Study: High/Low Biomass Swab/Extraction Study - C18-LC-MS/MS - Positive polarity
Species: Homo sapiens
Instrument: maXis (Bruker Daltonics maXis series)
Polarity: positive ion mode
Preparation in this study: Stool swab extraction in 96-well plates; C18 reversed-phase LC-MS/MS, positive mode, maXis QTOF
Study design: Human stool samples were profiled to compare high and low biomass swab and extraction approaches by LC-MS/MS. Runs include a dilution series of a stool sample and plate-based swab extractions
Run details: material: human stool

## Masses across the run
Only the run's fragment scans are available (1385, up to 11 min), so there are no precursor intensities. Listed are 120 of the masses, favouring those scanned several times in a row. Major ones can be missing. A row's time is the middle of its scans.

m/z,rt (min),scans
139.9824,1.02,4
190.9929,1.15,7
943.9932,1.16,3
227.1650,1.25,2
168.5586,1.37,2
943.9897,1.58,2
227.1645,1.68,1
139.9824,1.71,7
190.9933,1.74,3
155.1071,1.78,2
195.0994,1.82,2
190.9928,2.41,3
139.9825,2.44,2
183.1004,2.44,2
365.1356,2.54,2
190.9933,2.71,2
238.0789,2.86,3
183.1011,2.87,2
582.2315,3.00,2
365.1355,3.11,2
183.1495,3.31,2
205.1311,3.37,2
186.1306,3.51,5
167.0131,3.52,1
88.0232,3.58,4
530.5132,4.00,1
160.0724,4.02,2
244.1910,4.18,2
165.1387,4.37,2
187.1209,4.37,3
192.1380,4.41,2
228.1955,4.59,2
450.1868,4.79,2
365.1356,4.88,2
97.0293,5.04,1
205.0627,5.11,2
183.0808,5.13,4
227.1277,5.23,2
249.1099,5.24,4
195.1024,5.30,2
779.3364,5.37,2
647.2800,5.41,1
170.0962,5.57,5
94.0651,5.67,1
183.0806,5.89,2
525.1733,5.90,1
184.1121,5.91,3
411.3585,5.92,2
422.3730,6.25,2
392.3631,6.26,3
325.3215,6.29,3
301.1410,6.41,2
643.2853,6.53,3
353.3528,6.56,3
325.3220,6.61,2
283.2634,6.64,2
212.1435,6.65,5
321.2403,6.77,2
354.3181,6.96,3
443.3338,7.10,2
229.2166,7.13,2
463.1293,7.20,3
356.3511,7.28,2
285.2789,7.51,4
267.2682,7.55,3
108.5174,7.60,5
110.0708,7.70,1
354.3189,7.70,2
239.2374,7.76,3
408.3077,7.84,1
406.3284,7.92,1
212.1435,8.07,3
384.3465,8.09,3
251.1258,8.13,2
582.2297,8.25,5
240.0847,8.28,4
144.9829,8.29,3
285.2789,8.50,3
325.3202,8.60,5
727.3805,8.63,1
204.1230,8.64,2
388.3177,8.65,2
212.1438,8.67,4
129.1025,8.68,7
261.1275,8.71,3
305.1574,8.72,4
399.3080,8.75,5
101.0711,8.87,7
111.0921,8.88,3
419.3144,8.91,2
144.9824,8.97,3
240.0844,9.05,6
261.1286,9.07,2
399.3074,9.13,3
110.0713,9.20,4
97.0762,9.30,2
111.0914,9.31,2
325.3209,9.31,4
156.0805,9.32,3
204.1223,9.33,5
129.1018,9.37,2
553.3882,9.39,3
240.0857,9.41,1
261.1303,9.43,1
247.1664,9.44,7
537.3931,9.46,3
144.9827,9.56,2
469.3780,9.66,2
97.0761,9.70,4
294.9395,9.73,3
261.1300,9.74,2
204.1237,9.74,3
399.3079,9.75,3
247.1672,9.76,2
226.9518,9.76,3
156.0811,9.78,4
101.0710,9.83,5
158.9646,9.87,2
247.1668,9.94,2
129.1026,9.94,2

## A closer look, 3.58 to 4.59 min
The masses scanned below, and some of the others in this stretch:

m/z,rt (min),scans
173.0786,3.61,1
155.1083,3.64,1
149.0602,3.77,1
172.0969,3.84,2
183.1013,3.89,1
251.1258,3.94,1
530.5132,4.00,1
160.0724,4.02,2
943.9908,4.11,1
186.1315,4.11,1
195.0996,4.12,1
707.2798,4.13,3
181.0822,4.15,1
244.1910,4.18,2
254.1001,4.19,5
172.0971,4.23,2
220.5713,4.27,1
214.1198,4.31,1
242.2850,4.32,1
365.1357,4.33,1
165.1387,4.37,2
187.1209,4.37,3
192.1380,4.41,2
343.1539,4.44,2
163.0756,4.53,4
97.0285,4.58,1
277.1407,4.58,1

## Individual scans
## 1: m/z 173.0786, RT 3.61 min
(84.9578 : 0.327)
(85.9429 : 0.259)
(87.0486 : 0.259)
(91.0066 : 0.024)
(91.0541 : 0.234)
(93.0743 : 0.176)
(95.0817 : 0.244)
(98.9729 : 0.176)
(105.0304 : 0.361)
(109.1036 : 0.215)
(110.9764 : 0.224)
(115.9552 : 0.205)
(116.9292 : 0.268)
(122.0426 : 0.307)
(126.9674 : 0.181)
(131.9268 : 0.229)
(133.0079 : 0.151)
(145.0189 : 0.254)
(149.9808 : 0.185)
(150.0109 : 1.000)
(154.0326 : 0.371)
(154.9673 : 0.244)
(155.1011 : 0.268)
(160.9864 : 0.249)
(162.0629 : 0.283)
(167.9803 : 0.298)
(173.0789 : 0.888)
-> Best ion formula, uncertain: C6H14NaO4+. This spectrum alone may not be enough to confirm it. Much of the strong signal is not assigned to this ion.

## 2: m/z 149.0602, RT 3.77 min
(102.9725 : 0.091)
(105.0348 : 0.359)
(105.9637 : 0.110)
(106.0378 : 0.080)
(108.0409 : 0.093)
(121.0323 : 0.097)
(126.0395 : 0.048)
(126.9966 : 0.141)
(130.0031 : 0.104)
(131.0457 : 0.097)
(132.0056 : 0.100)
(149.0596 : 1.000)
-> Best ion formula, uncertain: C9H9O2+.

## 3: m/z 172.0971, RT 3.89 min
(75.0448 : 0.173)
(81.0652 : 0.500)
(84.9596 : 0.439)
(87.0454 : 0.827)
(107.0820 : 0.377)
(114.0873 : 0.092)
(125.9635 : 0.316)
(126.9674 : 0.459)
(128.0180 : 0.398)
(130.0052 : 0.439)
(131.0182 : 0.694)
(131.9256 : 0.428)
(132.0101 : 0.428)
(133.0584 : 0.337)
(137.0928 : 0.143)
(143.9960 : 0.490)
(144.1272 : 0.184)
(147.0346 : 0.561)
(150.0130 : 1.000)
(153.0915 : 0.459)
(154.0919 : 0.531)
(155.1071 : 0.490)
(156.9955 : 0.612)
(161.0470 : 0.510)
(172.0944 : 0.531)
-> Small ions: 87.0454 C4H7O2+, 75.0448 C3H7O2+.

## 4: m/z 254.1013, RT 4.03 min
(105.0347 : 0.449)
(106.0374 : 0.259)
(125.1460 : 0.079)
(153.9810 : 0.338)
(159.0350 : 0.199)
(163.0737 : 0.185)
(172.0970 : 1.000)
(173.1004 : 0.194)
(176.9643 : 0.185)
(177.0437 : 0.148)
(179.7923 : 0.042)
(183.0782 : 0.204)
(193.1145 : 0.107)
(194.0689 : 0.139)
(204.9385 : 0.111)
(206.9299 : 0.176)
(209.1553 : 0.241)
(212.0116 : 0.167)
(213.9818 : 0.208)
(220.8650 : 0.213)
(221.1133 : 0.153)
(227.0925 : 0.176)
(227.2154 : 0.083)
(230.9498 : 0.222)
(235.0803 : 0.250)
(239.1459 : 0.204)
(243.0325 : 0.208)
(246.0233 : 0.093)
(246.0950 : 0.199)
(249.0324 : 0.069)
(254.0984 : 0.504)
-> Ion formula C10H17NNaO5+; adduct and structure open. This scan alone may not settle the call. Much of the strong signal is not assigned to this ion.

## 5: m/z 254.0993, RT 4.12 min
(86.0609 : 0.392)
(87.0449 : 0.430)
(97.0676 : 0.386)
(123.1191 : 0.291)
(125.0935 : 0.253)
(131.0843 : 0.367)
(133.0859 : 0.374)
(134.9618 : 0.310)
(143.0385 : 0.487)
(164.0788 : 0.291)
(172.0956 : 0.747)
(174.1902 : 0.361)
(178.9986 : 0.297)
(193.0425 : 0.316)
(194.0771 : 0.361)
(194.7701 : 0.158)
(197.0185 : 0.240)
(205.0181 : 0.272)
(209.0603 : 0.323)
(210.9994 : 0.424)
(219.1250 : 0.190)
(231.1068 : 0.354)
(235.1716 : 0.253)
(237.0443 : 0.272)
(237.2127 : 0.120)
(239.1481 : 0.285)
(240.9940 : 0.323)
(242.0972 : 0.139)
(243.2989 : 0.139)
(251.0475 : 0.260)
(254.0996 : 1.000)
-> Mass differences fit C2H4O2 to 194.0771. Best ion formula, uncertain: C10H17NNaO5+. This scan alone may not settle the call. Much of the strong signal is not assigned to this ion.

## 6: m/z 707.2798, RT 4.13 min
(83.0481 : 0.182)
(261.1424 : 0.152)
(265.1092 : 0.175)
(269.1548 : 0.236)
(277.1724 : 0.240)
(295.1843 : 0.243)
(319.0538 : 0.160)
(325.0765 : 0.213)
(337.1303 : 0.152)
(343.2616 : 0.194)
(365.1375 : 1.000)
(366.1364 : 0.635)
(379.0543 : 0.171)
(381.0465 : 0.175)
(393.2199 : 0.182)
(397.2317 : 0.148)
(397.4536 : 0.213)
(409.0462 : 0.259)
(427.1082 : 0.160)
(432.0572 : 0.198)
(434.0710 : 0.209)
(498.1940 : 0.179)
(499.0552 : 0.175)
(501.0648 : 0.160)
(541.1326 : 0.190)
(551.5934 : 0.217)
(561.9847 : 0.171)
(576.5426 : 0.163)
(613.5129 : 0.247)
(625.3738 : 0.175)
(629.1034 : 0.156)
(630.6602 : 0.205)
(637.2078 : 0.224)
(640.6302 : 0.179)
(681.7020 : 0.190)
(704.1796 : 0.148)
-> Best ion formula, uncertain: C40H44NaO10+. This ion alone may not settle the call. Much of the strong signal is not assigned to this ion.

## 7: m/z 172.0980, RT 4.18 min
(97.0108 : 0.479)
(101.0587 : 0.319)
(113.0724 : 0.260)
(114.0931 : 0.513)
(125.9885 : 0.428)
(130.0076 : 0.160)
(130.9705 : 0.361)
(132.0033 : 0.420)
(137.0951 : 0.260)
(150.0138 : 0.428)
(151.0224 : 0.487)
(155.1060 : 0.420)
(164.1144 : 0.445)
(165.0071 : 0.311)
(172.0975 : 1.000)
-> Best ion formula, uncertain: C8H14NO3+. This scan alone may not settle the call. Much of the strong signal is not assigned to this ion.

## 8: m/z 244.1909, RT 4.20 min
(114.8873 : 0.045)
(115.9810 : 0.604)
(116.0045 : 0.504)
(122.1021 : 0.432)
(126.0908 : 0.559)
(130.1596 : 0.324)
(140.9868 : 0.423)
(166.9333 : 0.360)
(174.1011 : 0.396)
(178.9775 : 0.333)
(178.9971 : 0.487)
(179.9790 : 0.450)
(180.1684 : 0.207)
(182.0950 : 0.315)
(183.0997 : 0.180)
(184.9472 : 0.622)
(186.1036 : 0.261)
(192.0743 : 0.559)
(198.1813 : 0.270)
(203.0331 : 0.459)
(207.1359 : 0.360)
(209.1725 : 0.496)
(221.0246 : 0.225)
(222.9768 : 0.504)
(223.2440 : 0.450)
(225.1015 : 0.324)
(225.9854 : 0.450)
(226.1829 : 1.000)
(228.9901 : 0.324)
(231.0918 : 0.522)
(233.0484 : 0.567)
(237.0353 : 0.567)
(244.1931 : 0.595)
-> Best ion formula, uncertain: C13H26NO3+. Much of the strong signal is not assigned to this ion.

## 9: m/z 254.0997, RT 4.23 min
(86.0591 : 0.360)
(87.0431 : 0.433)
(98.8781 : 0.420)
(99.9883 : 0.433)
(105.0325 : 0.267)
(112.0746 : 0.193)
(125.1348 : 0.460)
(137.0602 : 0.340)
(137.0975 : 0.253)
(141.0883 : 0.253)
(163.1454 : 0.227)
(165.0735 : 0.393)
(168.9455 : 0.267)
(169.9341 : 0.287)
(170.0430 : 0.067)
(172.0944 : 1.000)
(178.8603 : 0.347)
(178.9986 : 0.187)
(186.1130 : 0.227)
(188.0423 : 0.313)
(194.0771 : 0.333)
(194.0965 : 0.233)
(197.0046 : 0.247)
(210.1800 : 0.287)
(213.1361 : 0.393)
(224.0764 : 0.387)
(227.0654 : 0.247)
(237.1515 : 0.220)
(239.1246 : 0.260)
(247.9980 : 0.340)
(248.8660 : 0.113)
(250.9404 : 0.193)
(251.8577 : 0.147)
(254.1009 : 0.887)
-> Mass differences fit C2H4O2 to 194.0771. Best ion formula, uncertain: C10H17NNaO5+. This scan alone may not settle the call.

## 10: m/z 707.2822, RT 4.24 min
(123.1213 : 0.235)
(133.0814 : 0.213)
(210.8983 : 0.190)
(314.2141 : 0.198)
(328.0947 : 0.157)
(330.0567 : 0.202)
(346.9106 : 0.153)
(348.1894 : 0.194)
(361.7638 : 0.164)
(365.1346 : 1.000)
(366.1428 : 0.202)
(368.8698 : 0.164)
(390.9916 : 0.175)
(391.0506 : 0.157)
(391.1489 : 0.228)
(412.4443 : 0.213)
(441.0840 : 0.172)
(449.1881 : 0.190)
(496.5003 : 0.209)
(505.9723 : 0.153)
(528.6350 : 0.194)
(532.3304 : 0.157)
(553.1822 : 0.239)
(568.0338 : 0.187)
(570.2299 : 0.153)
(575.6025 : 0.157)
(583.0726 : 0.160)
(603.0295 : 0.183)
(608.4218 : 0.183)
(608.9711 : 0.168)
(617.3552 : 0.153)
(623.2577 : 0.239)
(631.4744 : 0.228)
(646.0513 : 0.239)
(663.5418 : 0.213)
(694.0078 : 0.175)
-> Ion formula C40H44NaO10+; adduct and structure open. This ion alone may not settle the call. Much of the strong signal is not assigned to this ion.

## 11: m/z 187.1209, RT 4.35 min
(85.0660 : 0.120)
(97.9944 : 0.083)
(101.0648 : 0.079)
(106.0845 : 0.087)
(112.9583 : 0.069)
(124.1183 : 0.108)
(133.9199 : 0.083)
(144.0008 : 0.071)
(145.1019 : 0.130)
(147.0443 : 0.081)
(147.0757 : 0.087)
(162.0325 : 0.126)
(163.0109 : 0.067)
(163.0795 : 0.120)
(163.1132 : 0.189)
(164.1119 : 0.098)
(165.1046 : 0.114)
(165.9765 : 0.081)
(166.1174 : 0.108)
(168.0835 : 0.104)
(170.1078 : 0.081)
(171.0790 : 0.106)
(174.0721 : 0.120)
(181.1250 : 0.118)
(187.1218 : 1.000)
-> Best ion formula, uncertain: C10H16N2Na+. This ion alone may not settle the call.

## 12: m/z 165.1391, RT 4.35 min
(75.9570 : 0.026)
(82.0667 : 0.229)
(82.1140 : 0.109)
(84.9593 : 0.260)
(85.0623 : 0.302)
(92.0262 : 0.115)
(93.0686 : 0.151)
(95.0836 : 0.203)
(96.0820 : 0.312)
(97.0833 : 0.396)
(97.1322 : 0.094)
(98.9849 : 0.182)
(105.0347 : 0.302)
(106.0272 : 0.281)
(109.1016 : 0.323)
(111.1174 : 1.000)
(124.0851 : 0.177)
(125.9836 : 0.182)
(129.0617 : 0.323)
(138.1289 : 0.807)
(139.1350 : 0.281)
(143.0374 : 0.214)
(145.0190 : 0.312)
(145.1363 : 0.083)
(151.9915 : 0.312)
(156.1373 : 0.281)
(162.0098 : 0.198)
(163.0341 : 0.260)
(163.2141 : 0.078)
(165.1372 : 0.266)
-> Mass differences fit HCN to 138.1289. Ion C10H17N2+, likely [M+H]+ of C10H16N2; structure open. Much of the strong signal is not assigned to this ion.

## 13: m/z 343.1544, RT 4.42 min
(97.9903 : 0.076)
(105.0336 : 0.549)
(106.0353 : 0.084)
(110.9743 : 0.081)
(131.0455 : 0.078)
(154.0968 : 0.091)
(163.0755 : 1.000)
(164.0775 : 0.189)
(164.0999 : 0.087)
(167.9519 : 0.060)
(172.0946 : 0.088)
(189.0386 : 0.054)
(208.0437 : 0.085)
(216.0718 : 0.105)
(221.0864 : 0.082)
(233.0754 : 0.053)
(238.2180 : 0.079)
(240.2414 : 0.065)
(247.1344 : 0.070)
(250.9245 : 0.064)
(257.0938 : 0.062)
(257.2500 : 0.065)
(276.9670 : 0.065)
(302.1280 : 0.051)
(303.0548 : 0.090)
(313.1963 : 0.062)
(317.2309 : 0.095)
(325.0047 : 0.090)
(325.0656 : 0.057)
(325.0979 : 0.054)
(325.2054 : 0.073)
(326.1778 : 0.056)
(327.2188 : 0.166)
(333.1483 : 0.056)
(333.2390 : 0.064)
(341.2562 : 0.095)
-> [M+H]+ of C20H22O5; a weak lead is Di(propylene glycol) dibenzoate, CC(COCC(C)OC(=O)c1ccccc1)OC(=O)c1ccccc1 or something close to it.
Chance of each structure for C20H22O5 [M+H]+:
  Di(propylene glycol) dibenzoate, CC(COCC(C)OC(=O)c1ccccc1)OC(=O)c1ccccc1, p=0.43
  2-(2-benzoyloxypropoxy)propyl benzoate, CC(COC(=O)c1ccccc1)OCC(C)OC(=O)c1ccccc1, p=0.20
  3-(3-benzoyloxypropoxy)propyl benzoate, O=C(OCCCOCCCOC(=O)c1ccccc1)c1ccccc1, p=0.10
  not listed, p=0.27

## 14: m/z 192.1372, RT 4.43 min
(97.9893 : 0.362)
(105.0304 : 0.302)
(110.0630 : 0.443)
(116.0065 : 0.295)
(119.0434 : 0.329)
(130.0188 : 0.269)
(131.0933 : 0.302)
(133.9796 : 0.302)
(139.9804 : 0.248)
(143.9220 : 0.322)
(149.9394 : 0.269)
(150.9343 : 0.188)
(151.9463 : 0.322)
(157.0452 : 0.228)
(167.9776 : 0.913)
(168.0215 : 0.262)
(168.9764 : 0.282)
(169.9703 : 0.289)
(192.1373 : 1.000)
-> Best ion formula, uncertain: C12H18NO+. This scan alone may not settle the call. Much of the strong signal is not assigned to this ion.

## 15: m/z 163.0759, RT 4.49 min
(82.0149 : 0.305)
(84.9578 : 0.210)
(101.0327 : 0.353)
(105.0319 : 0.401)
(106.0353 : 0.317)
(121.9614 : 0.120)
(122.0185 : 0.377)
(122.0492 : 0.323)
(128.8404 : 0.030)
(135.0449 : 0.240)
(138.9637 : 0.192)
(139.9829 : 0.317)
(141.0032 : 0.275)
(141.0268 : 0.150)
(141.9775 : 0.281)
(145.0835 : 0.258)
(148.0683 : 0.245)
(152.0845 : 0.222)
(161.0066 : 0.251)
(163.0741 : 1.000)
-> Mass differences fit C2H4 to 135.0449. Best ion formula, uncertain: C10H11O2+. May be an in-source fragment. Much of the strong signal is not assigned to this ion.

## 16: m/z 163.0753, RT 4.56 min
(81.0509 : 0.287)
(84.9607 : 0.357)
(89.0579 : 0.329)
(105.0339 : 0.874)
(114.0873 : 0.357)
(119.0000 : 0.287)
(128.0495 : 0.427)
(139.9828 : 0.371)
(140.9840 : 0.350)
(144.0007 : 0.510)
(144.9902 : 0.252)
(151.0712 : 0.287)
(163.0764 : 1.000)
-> Best ion formula, uncertain: C10H11O2+. Much of the strong signal is not assigned to this ion.

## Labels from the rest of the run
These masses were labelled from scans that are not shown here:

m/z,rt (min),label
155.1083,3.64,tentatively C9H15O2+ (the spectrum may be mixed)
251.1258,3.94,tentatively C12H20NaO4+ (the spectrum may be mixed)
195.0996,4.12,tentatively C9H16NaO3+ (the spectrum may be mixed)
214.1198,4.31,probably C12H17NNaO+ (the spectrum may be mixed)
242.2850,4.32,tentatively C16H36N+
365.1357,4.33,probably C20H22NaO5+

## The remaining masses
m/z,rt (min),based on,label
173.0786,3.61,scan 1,tentatively C6H14NaO4+ (the spectrum may be mixed)
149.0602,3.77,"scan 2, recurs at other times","tentatively C9H9O2+ (perhaps background, or a peak's tail)"
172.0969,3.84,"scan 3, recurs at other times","no label (perhaps background, or a peak's tail)"
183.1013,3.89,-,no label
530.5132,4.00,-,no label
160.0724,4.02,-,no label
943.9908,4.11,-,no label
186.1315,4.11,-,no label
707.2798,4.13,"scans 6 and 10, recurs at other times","tentatively C40H44NaO10+ (the spectrum may be mixed) (perhaps background, or a peak's tail)"
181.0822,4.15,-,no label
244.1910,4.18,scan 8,tentatively C13H26NO3+ (the spectrum may be mixed)
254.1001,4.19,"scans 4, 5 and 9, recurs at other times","probably C10H17NNaO5+ (the spectrum may be mixed) (perhaps background, or a peak's tail)"
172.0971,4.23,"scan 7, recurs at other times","tentatively C8H14NO3+ (the spectrum may be mixed) (perhaps background, or a peak's tail)"
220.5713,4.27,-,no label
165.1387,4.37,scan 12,probably C10H16N2 [M+H]+ (the spectrum may be mixed)
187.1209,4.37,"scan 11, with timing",probably [M+Na]+ of the molecule that gives 165.1387 (C10H16N2)
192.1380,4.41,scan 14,tentatively C12H18NO+ (the spectrum may be mixed)
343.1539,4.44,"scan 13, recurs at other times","tentatively Di(propylene glycol) dibenzoate or an isomer, C20H22O5 [M+H]+, usually a lab contaminant (perhaps background, or a peak's tail)"
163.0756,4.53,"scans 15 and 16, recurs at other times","tentatively C10H11O2+ (the spectrum may be mixed) (perhaps background, or a peak's tail)"
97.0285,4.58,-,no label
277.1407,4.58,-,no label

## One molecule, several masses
- At 4.37 min, 2 masses probably come from one molecule, C10H16N2: 165.1387 [M+H]+ and 187.1209 [M+Na]+.